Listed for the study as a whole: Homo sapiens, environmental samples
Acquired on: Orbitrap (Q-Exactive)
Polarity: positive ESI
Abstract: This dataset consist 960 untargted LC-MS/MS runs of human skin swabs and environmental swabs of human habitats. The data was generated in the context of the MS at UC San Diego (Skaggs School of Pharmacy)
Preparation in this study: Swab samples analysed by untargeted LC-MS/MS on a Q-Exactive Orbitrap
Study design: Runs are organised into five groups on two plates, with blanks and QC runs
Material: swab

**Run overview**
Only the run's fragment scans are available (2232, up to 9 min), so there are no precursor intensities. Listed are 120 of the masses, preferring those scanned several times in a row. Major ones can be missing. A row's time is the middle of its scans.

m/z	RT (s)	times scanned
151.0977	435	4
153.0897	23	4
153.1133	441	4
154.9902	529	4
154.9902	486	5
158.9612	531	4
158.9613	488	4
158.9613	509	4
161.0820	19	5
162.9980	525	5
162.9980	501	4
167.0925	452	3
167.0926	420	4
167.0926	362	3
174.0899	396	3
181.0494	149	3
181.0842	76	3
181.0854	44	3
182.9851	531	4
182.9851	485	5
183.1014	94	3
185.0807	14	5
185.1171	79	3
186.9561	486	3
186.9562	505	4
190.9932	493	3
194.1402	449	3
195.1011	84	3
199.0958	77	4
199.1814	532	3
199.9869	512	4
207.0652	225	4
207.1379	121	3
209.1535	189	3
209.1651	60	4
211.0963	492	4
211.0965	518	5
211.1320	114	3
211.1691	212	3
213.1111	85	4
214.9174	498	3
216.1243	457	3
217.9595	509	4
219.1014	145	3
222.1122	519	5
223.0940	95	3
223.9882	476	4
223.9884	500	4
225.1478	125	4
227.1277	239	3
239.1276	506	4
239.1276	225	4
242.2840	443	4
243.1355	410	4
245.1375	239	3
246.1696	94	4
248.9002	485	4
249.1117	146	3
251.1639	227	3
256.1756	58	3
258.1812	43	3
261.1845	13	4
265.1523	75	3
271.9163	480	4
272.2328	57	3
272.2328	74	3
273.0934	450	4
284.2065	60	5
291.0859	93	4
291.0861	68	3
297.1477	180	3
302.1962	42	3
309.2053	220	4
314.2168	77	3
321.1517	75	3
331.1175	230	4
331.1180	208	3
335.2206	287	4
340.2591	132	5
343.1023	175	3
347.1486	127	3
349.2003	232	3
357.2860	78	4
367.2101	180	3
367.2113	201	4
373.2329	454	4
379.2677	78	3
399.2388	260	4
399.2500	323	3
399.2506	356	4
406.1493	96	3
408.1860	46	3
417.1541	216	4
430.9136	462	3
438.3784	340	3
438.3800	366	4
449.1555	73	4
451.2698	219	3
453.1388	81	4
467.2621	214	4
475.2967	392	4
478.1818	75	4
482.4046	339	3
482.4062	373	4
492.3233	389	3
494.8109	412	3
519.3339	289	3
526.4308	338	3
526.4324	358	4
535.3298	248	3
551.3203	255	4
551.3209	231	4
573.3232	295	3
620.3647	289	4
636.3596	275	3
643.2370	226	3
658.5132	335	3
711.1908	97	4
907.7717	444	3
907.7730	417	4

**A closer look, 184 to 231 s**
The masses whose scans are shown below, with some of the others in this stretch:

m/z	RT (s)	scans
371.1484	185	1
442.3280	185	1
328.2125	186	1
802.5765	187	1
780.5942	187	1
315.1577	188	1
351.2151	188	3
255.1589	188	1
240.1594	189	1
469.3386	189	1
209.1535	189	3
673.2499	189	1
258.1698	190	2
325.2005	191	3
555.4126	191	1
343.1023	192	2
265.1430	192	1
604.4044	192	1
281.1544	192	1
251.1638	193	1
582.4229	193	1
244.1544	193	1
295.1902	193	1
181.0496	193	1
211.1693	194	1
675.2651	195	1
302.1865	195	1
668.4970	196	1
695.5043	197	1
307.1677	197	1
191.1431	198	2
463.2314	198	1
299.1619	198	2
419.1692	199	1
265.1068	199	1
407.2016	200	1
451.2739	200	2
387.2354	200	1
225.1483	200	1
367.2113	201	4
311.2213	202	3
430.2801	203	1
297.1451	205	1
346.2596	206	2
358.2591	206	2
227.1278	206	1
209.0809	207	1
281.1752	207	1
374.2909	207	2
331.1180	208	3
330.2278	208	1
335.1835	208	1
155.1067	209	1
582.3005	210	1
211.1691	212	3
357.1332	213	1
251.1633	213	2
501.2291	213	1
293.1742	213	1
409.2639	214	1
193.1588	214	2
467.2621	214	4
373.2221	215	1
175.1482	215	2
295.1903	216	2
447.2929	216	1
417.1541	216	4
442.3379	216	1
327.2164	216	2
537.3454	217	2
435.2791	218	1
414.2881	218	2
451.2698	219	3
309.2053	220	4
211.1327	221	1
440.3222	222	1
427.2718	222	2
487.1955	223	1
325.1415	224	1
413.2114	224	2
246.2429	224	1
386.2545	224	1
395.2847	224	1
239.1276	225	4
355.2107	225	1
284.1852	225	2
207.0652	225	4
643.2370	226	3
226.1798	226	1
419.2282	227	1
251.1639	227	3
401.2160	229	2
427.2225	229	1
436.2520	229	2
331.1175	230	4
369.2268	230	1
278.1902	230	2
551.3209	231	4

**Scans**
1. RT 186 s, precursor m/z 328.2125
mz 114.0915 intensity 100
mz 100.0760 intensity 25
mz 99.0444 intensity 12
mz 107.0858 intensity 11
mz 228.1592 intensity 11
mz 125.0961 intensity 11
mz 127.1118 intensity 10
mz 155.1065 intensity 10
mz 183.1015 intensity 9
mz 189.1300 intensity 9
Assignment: Tentative composition C17H30NO5+. May be an in-source fragment.
Assigned peaks: 228.1592 C12H22NO3+; 183.1015 C10H15O3+; 155.1065 C9H15O2+; 127.1118 C8H15O+; 114.0915 C6H12NO+; 107.0858 C8H11+; 100.0760 C5H10NO+; 99.0444 C5H7O2+

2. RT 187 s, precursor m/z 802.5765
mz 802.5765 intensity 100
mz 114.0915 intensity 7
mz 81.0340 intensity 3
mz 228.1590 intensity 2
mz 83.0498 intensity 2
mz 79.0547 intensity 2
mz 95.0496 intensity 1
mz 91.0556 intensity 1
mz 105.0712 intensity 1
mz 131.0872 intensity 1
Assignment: Low-mass fragments fit 114.0915 C6H12NO+, 95.0496 C6H7O+, 83.0498 C5H7O+, 81.0340 C5H5O+, 79.0547 C6H7+.

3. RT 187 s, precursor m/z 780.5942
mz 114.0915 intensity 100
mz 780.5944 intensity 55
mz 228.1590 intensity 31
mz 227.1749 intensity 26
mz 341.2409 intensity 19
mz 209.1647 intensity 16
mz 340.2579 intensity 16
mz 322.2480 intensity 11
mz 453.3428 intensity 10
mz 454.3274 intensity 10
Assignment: Low-mass fragments fit 114.0915 C6H12NO+.

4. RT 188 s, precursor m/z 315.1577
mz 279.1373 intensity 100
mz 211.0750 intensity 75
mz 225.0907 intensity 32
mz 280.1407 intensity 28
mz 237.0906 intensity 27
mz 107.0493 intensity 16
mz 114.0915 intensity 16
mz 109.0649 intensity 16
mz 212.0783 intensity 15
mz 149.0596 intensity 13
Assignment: Tentative composition C19H23O4+. A better scan would help confirm this.
Structure candidates for C19H22O4 [M+H]+, most likely first: Oc1ccc2cc1Oc1ccc(cc1)CCC(O)CC(O)CC2 0.22; Oc1ccc2cc1Oc1ccc(cc1)CCCCC(O)C(O)C2 (in silico) 0.04; other 0.74
Assigned peaks: 279.1373 C19H19O2+ (loss of 2 H2O); 237.0906 C16H13O2+; 225.0907 C15H13O2+ (loss of C4H10O2); 211.0750 C14H11O2+; 149.0596 C9H9O2+; 109.0649 C7H9O+; 107.0493 C7H7O+

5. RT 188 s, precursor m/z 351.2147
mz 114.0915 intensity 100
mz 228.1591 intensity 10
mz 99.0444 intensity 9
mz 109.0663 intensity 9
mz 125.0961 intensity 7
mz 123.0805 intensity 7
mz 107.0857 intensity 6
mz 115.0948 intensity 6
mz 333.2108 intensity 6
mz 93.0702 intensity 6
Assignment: Low-mass fragments fit 114.0915 C6H12NO+, 107.0857 C8H11+, 99.0444 C5H7O2+, 93.0702 C7H9+.

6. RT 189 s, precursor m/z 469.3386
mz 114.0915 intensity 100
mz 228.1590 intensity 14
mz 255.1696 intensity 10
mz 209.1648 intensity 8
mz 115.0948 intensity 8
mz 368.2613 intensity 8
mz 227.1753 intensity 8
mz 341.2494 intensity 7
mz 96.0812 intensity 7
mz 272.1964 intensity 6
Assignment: Tentative composition C24H45N4O5+.
Assigned peaks: 272.1964 C13H26N3O3+; 255.1696 C13H23N2O3+; 228.1590 C12H22NO3+; 227.1753 C12H23N2O2+; 209.1648 C12H21N2O+; 114.0915 C6H12NO+; 96.0812 C6H10N+

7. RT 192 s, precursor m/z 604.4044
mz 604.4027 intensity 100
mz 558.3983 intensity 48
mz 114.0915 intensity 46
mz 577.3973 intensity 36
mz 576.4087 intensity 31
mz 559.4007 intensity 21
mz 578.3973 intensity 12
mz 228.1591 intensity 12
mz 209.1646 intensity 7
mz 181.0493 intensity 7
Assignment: Mass differences fit CO to 576.4087, CH2O2 to 558.3983. Low-mass fragments fit 114.0915 C6H12NO+.

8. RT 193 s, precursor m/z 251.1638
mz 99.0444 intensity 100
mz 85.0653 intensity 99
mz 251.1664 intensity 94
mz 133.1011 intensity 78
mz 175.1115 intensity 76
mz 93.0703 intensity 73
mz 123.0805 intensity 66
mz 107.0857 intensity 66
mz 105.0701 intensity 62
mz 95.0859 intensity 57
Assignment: Low-mass fragments fit 133.1011 C10H13+, 107.0857 C8H11+, 105.0701 C8H9+, 99.0444 C5H7O2+, 95.0859 C7H11+, 93.0703 C7H9+, 85.0653 C5H9O+.

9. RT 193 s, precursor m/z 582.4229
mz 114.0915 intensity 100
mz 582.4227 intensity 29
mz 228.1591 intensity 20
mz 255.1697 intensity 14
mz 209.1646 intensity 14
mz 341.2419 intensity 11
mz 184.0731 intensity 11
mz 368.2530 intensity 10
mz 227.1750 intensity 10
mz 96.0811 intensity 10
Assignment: Low-mass fragments fit 114.0915 C6H12NO+, 96.0811 C6H10N+.

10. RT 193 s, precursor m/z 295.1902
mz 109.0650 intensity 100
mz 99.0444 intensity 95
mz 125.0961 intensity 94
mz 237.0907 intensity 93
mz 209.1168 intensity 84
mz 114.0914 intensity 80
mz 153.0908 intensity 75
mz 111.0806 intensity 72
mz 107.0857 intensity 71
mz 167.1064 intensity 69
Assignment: C17H27O4+; most likely C17H26O4 as [M+H]+. No structure assigned.
Assigned peaks: 209.1168 C12H17O3+ (loss of C5H10O); 167.1064 C10H15O2+; 153.0908 C9H13O2+; 111.0806 C7H11O+; 109.0650 C7H9O+; 107.0857 C8H11+; 99.0444 C5H7O2+

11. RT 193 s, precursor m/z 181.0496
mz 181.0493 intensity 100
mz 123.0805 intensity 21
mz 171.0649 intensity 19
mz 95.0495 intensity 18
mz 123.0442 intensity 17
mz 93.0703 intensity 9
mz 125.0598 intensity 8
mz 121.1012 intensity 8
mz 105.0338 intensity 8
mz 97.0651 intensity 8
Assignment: Ion formula C9H9O4+; adduct and structure open.

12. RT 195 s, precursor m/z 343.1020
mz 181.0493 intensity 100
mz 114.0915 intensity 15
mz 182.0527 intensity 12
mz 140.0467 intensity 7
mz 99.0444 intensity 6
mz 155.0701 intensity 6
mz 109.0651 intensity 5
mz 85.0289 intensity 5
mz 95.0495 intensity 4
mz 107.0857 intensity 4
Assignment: C15H19O9+; most likely C15H18O9 as [M+H]+. No structure assigned.
Assigned peaks: 181.0493 C9H9O4+; 155.0701 C8H11O3+; 109.0651 C7H9O+; 99.0444 C5H7O2+; 85.0289 C4H5O2+

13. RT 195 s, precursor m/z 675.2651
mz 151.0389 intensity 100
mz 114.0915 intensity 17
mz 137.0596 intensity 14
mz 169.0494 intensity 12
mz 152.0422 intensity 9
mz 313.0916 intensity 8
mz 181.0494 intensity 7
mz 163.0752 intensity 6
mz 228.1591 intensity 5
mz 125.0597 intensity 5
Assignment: [M+H]+ of C34H42O14; a weak lead is COc1cc(CC(CO)C(CO)Cc2ccc(OC3OC(COC(=O)c4ccc(O)c(OC)c4)C(O)C(O)C3O)c(OC)c2)ccc1O or something close to it. Likely class: Lignan glycosides.
Structure candidates for C34H42O14 [M+H]+, most likely first: COc1cc(CC(CO)C(CO)Cc2ccc(OC3OC(COC(=O)c4ccc(O)c(OC)c4)C(O)C(O)C3O)c(OC)c2)ccc1O 0.41; other 0.59
Assigned peaks: 313.0916 C14H17O8+; 181.0494 C9H9O4+; 169.0494 C8H9O4+; 163.0752 C10H11O2+; 151.0389 C8H7O3+; 137.0596 C8H9O2+; 125.0597 C7H9O2+

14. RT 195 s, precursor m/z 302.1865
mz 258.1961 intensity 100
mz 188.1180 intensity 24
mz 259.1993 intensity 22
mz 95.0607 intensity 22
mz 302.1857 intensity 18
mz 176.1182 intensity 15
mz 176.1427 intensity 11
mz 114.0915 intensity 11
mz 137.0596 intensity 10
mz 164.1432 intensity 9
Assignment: Mass differences fit CO2 to 258.1961. Formula candidates: C17H24N3O2+, score 0.85. The first would be C17H23N3O2 as [M+H]+. Assuming C17H24N3O2+: fragment formulas: 258.1961 C16H24N3+, 188.1180 C11H14N3+, 176.1427 C12H18N+, 176.1182 C10H14N3+, 164.1432 C11H18N+, 137.0596 C8H9O2+, 114.0915 C6H12NO+, 95.0607 C5H7N2+.

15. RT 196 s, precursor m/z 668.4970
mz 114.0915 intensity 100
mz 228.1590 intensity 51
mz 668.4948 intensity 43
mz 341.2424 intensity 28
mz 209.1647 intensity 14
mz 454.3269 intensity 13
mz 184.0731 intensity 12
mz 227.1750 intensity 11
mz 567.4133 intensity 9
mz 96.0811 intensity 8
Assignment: C35H66N5O7+; most likely C35H65N5O7 as [M+H]+. No structure assigned.
Structure candidates for C35H65N5O7 [M+H]+, most likely first: CCCCC(=O)NCCCCCC(=O)NCCCCCC(=O)NCCCCCC(=O)NCCCCCC(=O)NCCCCCC(=O)O (in silico) 0.07; CC(C)CC(=O)NCCCCCC(=O)NCCCCCC(=O)NCCCCCC(=O)NCCCCCC(=O)NCCCCCC(=O)O (in silico) 0.03; other 0.90
Assigned peaks: 668.4948 C35H66N5O7+ precursor; 567.4133 C30H55N4O6+; 454.3269 C24H44N3O5+; 228.1590 C12H22NO3+; 227.1750 C12H23N2O2+; 209.1647 C12H21N2O+; 114.0915 C6H12NO+; 96.0811 C6H10N+

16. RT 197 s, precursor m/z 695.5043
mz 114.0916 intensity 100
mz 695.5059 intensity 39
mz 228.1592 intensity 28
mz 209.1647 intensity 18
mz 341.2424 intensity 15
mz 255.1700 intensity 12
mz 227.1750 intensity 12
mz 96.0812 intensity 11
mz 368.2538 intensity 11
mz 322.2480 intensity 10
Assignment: Low-mass fragments fit 114.0916 C6H12NO+, 96.0812 C6H10N+.

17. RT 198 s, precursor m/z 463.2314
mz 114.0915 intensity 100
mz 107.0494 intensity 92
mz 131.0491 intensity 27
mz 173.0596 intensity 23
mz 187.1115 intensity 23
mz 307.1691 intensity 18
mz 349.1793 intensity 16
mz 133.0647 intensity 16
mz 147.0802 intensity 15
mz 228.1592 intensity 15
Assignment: Ion formula C25H35O8+; adduct and structure open.
Assigned peaks: 349.1793 C23H25O3+; 187.1115 C13H15O+; 173.0596 C11H9O2+; 147.0802 C10H11O+; 133.0647 C9H9O+; 131.0491 C9H7O+; 107.0494 C7H7O+

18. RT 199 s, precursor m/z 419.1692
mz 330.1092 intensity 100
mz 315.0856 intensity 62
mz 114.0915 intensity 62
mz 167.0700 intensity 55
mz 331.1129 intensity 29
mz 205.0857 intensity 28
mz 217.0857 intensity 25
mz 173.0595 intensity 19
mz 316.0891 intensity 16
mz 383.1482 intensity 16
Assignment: [M+H]+ of C22H26O8; probably syringaresinol, COc1cc(C2OCC3C(c4cc(OC)c(O)c(OC)c4)OCC23)cc(OC)c1O or a near isomer.
Structure candidates for C22H26O8 [M+H]+, most likely first: syringaresinol, COc1cc(C2OCC3C(c4cc(OC)c(O)c(OC)c4)OCC23)cc(OC)c1O 0.33; other 0.67
Assigned peaks: 383.1482 C22H23O6+ (loss of 2 H2O); 330.1092 C18H18O6+•; 315.0856 C17H15O6+; 217.0857 C13H13O3+; 205.0857 C12H13O3+; 173.0595 C11H9O2+; 167.0700 C9H11O3+

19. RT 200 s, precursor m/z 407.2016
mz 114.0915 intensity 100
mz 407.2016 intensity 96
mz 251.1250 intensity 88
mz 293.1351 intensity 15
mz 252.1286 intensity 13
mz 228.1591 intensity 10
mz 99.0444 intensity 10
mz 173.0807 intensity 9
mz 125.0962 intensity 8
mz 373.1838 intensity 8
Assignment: Tentative composition C20H32NaO7+. A better scan would help confirm this.

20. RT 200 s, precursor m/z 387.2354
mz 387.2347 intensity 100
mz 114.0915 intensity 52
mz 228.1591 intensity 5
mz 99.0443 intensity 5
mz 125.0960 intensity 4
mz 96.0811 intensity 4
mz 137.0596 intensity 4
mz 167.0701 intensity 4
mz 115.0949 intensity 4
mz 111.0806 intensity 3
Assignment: Low-mass fragments fit 114.0915 C6H12NO+, 111.0806 C7H11O+, 99.0443 C5H7O2+, 96.0811 C6H10N+.

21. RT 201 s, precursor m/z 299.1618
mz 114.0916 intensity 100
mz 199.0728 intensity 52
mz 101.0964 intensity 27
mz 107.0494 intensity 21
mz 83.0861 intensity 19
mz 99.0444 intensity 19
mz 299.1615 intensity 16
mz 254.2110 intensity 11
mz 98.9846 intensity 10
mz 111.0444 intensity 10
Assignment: Tentative composition C12H28O6P+.
Assigned peaks: 299.1615 C12H28O6P+ precursor; 199.0728 C6H16O5P+; 111.0444 C6H7O2+; 107.0494 C7H7O+; 101.0964 C6H13O+; 99.0444 C5H7O2+; 98.9846 H4O4P+; 83.0861 C6H11+

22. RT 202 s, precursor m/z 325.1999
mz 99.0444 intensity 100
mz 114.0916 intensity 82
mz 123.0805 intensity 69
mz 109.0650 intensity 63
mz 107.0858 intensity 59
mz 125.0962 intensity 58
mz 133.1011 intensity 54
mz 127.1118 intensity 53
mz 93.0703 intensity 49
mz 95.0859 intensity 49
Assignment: Tentative composition C18H29O5+. A better scan would help confirm this.
Assigned peaks: 133.1011 C10H13+; 127.1118 C8H15O+; 109.0650 C7H9O+; 107.0858 C8H11+; 99.0444 C5H7O2+; 95.0859 C7H11+; 93.0703 C7H9+

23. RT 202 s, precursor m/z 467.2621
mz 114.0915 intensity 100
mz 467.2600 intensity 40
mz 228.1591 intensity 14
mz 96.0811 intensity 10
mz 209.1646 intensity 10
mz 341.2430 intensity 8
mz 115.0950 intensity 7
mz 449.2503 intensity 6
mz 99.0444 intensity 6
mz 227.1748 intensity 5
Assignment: Tentative composition C23H40NaO8+. A better scan would help confirm this. Much of the strong signal is not assigned to this ion.

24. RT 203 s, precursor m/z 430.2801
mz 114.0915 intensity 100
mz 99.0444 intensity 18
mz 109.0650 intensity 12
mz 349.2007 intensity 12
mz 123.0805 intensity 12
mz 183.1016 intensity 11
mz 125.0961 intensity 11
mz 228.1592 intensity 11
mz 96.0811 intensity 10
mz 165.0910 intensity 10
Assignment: Ion formula C22H40NO7+; adduct and structure open. A better scan would help confirm this.
Assigned peaks: 349.2007 C20H29O5+; 228.1592 C12H22NO3+; 183.1016 C10H15O3+; 165.0910 C10H13O2+; 109.0650 C7H9O+; 99.0444 C5H7O2+

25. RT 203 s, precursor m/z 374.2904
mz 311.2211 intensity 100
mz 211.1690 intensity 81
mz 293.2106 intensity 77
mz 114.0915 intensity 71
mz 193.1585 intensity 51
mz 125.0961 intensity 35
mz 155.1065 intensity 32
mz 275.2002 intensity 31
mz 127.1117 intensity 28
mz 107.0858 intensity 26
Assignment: Tentative composition C20H40NO5+. A better scan would help confirm this.
Assigned peaks: 311.2211 C18H31O4+; 293.2106 C18H29O3+; 275.2002 C18H27O2+; 211.1690 C13H23O2+; 193.1585 C13H21O+; 155.1065 C9H15O2+; 127.1117 C8H15O+; 107.0858 C8H11+

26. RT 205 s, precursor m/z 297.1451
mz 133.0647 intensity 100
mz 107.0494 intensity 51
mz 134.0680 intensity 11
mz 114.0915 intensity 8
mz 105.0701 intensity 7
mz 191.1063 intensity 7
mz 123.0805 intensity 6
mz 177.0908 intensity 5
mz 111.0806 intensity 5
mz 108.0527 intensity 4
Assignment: Tentative composition C17H22NaO3+. This ion alone may not settle the call.
Assigned peaks: 191.1063 C12H15O2+; 177.0908 C11H13O2+; 133.0647 C9H9O+; 111.0806 C7H11O+; 107.0494 C7H7O+; 105.0701 C8H9+

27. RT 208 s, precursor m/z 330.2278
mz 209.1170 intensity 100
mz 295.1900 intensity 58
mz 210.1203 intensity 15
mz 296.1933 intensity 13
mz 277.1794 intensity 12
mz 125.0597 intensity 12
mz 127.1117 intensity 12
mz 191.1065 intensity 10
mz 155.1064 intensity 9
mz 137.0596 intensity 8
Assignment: C17H32NO5+; most likely C17H28O5 as [M+NH4]+. No structure assigned. Much of the strong signal is not assigned to this ion.

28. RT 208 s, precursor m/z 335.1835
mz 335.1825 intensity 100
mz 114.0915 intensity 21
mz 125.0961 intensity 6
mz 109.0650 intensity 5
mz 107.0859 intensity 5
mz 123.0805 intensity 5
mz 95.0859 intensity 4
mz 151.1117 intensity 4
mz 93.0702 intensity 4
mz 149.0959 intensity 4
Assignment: Elutes with scan 27, and together they fit one molecule, C17H28O5, as [M+NH4]+ there and [M+Na]+ here. That would make the ion C17H28NaO5+.
Assigned peaks: 335.1825 C17H28NaO5+ precursor; 151.1117 C10H15O+; 149.0959 C10H13O+; 109.0650 C7H9O+; 107.0859 C8H11+; 95.0859 C7H11+; 93.0702 C7H9+

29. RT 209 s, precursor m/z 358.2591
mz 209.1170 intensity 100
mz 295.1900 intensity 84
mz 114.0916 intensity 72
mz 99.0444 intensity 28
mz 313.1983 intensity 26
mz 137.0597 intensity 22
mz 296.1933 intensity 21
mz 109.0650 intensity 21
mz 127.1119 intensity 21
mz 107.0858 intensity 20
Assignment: Tentative composition C19H36NO5+. A better scan would help confirm this.
Assigned peaks: 295.1900 C17H27O4+; 137.0597 C8H9O2+; 127.1119 C8H15O+; 109.0650 C7H9O+; 107.0858 C8H11+; 99.0444 C5H7O2+

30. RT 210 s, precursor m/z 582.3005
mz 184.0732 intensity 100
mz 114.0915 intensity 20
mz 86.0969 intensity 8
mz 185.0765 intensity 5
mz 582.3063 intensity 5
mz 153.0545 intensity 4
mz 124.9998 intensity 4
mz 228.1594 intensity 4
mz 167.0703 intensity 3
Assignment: Low-mass fragments fit 114.0915 C6H12NO+, 86.0969 C5H12N+.

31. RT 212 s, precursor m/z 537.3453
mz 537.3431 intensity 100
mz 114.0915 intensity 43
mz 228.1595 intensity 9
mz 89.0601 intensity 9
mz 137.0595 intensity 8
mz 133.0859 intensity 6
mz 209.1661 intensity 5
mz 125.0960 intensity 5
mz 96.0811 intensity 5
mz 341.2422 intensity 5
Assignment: Low-mass fragments fit 133.0859 C6H13O3+, 114.0915 C6H12NO+, 96.0811 C6H10N+, 89.0601 C4H9O2+. Often a marker: 89.0601 (polyethylene glycol unit); isomers are possible.

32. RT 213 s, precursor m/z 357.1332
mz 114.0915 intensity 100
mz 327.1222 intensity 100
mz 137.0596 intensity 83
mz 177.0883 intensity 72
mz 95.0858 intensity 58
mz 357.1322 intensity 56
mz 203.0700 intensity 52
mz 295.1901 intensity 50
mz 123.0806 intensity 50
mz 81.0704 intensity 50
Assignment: Mass differences fit CH2O to 327.1222. Low-mass fragments fit 114.0915 C6H12NO+, 95.0858 C7H11+, 81.0704 C6H9+.

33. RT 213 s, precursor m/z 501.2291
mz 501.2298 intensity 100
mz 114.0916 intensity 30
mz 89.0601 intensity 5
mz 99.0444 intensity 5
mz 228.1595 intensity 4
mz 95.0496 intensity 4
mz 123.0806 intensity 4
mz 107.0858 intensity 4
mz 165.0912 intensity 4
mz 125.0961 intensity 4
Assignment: Low-mass fragments fit 114.0916 C6H12NO+, 107.0858 C8H11+, 99.0444 C5H7O2+, 95.0496 C6H7O+, 89.0601 C4H9O2+. Often a marker: 89.0601 (polyethylene glycol unit); isomers are possible. Formula candidates: C19H37N2O13+, score 0.45.

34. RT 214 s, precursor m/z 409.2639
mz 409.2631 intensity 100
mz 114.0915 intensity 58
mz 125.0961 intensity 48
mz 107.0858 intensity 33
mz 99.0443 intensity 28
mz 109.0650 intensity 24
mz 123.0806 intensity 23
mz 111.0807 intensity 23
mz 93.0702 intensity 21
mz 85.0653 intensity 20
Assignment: Low-mass fragments fit 114.0915 C6H12NO+, 111.0807 C7H11O+, 109.0650 C7H9O+, 107.0858 C8H11+, 99.0443 C5H7O2+, 93.0702 C7H9+, 85.0653 C5H9O+.

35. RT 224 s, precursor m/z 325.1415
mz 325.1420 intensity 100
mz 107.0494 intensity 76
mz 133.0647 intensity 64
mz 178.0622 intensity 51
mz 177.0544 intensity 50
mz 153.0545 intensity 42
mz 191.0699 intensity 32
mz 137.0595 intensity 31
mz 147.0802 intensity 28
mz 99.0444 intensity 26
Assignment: Tentative composition C20H21O4+. A better scan would help confirm this.
Assigned peaks: 325.1420 C20H21O4+ precursor; 191.0699 C11H11O3+; 178.0622 C10H10O3+•; 177.0544 C10H9O3+; 153.0545 C8H9O3+; 147.0802 C10H11O+; 137.0595 C8H9O2+; 133.0647 C9H9O+; 107.0494 C7H7O+; 99.0444 C5H7O2+

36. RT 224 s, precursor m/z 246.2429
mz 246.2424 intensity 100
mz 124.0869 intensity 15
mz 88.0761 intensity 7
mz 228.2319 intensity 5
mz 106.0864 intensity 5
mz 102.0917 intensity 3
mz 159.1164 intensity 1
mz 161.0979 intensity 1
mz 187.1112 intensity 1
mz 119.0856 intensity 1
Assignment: Ion formula C14H32NO2+; adduct and structure open.
Assigned peaks: 246.2424 C14H32NO2+ precursor; 228.2319 C14H30NO+ (loss of H2O)

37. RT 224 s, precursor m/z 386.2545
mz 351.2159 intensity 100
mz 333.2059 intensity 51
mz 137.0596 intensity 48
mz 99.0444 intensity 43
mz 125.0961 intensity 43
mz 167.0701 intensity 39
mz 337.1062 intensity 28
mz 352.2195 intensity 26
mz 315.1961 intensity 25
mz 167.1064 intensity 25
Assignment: Ion formula C20H36NO6+; adduct and structure open. A better scan would help confirm this.
Assigned peaks: 351.2159 C20H31O5+ (loss of H2O + NH3); 333.2059 C20H29O4+ (loss of 2 H2O + NH3); 315.1961 C20H27O3+; 167.1064 C10H15O2+; 167.0701 C9H11O3+; 137.0596 C8H9O2+; 99.0444 C5H7O2+

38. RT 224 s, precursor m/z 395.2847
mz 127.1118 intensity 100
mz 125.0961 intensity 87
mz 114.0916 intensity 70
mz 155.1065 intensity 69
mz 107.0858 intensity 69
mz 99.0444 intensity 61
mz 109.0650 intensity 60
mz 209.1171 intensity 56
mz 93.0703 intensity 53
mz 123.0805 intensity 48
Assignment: Low-mass fragments fit 127.1118 C8H15O+, 114.0916 C6H12NO+, 109.0650 C7H9O+, 107.0858 C8H11+, 99.0444 C5H7O2+, 93.0703 C7H9+.

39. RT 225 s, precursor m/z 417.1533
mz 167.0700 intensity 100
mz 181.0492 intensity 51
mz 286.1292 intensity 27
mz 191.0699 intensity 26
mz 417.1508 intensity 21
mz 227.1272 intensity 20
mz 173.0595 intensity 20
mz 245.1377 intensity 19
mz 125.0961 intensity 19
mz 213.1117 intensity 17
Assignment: Tentative composition C22H25O8+. A better scan would help confirm this.
Assigned peaks: 417.1508 C22H25O8+ precursor; 227.1272 C12H19O4+; 213.1117 C11H17O4+; 191.0699 C11H11O3+; 181.0492 C9H9O4+; 173.0595 C11H9O2+; 167.0700 C9H11O3+

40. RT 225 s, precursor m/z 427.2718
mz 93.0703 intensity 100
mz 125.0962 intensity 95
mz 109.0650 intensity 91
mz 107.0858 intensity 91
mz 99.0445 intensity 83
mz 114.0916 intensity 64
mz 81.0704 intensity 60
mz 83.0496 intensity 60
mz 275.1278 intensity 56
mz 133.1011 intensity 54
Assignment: Low-mass fragments fit 133.1011 C10H13+, 114.0916 C6H12NO+, 109.0650 C7H9O+, 107.0858 C8H11+, 99.0445 C5H7O2+, 93.0703 C7H9+, 83.0496 C5H7O+, 81.0704 C6H9+.

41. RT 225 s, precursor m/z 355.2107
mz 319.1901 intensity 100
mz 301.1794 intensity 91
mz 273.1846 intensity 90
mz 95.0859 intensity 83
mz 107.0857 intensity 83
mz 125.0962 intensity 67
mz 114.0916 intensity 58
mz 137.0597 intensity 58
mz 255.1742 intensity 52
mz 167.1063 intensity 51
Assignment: Tentative composition C19H31O6+. This ion alone may not settle the call.
Assigned peaks: 319.1901 C19H27O4+ (loss of 2 H2O); 301.1794 C19H25O3+ (loss of 3 H2O); 273.1846 C18H25O2+; 255.1742 C18H23O+; 167.1063 C10H15O2+; 137.0597 C8H9O2+; 107.0857 C8H11+; 95.0859 C7H11+

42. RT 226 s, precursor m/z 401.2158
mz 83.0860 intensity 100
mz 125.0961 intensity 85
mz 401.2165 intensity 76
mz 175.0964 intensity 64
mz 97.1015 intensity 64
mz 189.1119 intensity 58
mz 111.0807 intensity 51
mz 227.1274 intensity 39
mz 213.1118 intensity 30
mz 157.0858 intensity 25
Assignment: Tentative composition C20H33O8+.
Assigned peaks: 401.2165 C20H33O8+ precursor; 227.1274 C12H19O4+; 213.1118 C11H17O4+; 189.1119 C9H17O4+; 175.0964 C8H15O4+; 157.0858 C8H13O3+; 111.0807 C7H11O+; 97.1015 C7H13+; 83.0860 C6H11+

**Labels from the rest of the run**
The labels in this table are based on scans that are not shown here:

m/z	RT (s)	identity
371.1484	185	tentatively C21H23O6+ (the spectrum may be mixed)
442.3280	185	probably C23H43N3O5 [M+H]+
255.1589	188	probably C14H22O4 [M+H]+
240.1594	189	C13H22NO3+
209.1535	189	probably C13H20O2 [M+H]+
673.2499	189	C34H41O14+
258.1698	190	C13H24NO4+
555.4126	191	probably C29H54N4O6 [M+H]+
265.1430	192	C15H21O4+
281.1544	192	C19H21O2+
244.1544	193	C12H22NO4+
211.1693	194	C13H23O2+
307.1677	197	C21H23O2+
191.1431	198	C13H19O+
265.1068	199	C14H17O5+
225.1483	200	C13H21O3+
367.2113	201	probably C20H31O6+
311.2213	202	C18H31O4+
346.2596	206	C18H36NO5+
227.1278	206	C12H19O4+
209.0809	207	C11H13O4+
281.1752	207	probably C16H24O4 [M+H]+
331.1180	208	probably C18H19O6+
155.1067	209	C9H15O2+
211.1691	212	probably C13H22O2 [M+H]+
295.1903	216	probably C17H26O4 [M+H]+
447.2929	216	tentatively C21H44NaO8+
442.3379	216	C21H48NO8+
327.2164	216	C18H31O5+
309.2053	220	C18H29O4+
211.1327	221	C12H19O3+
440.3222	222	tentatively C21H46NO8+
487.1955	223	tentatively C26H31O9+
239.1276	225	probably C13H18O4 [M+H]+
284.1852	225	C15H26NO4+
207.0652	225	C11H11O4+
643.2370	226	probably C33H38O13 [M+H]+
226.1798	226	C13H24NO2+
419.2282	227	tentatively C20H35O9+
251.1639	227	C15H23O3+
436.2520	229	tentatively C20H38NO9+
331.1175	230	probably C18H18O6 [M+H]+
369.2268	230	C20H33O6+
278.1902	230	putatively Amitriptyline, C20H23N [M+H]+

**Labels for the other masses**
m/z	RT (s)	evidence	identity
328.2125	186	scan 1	tentatively C17H30NO5+
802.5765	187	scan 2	no label
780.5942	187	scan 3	no label
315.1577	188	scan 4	tentatively C19H23O4+
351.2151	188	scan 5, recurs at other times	no label (perhaps background, or a peak's tail)
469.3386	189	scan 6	tentatively C24H45N4O5+
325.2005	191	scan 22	tentatively C18H29O5+
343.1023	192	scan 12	probably C15H18O9 [M+H]+
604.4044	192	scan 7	no label
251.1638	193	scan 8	no label
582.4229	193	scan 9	no label
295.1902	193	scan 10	probably C17H26O4 [M+H]+
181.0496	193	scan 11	probably C9H9O4+
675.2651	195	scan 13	tentatively COc1cc(CC(CO)C(CO)Cc2ccc(OC3OC(COC(=O)c4ccc(O)c(OC)c4)C(O)C(O)C3O)c(OC)c2)ccc1O or an isomer, C34H42O14 [M+H]+
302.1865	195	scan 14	no label
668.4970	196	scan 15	probably C35H65N5O7 [M+H]+
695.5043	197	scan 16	no label
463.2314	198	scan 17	C25H35O8+
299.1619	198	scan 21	tentatively C12H28O6P+
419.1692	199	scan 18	likely syringaresinol or an isomer, C22H26O8 [M+H]+
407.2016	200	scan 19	tentatively C20H32NaO7+
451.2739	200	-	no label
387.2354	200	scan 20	no label
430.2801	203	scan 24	probably C22H40NO7+
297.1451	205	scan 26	tentatively C17H22NaO3+
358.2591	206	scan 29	tentatively C19H36NO5+
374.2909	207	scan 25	tentatively C20H40NO5+
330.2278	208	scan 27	probably C17H28O5 [M+NH4]+ (the spectrum may be mixed)
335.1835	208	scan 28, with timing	probably [M+Na]+ of the molecule that gives 330.2278 (C17H28O5)
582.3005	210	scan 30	no label
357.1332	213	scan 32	no label
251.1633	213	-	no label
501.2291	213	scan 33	no label
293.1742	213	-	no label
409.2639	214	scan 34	no label
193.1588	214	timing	probably [M+H-H2O]+ of the molecule that gives 211.1691 (C13H22O2)
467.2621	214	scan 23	tentatively C23H40NaO8+ (the spectrum may be mixed)
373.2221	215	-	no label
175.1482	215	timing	probably [M+H-2H2O]+ of the molecule that gives 211.1691 (C13H22O2)
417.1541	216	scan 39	tentatively C22H25O8+
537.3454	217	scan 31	no label
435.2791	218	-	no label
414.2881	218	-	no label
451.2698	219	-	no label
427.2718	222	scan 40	no label
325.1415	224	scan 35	tentatively C20H21O4+
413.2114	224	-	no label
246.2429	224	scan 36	C14H32NO2+
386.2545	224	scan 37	probably C20H36NO6+
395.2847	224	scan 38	no label
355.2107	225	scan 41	tentatively C19H31O6+
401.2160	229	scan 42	tentatively C20H33O8+
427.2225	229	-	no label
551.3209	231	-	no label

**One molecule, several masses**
- At 208 s, 2 masses probably come from one molecule, C17H28O5: 330.2278 [M+NH4]+ and 335.1835 [M+Na]+.
- At 212 s, 3 masses probably come from one molecule, C13H22O2: 211.1691 [M+H]+, 193.1588 [M+H-H2O]+ and 175.1482 [M+H-2H2O]+.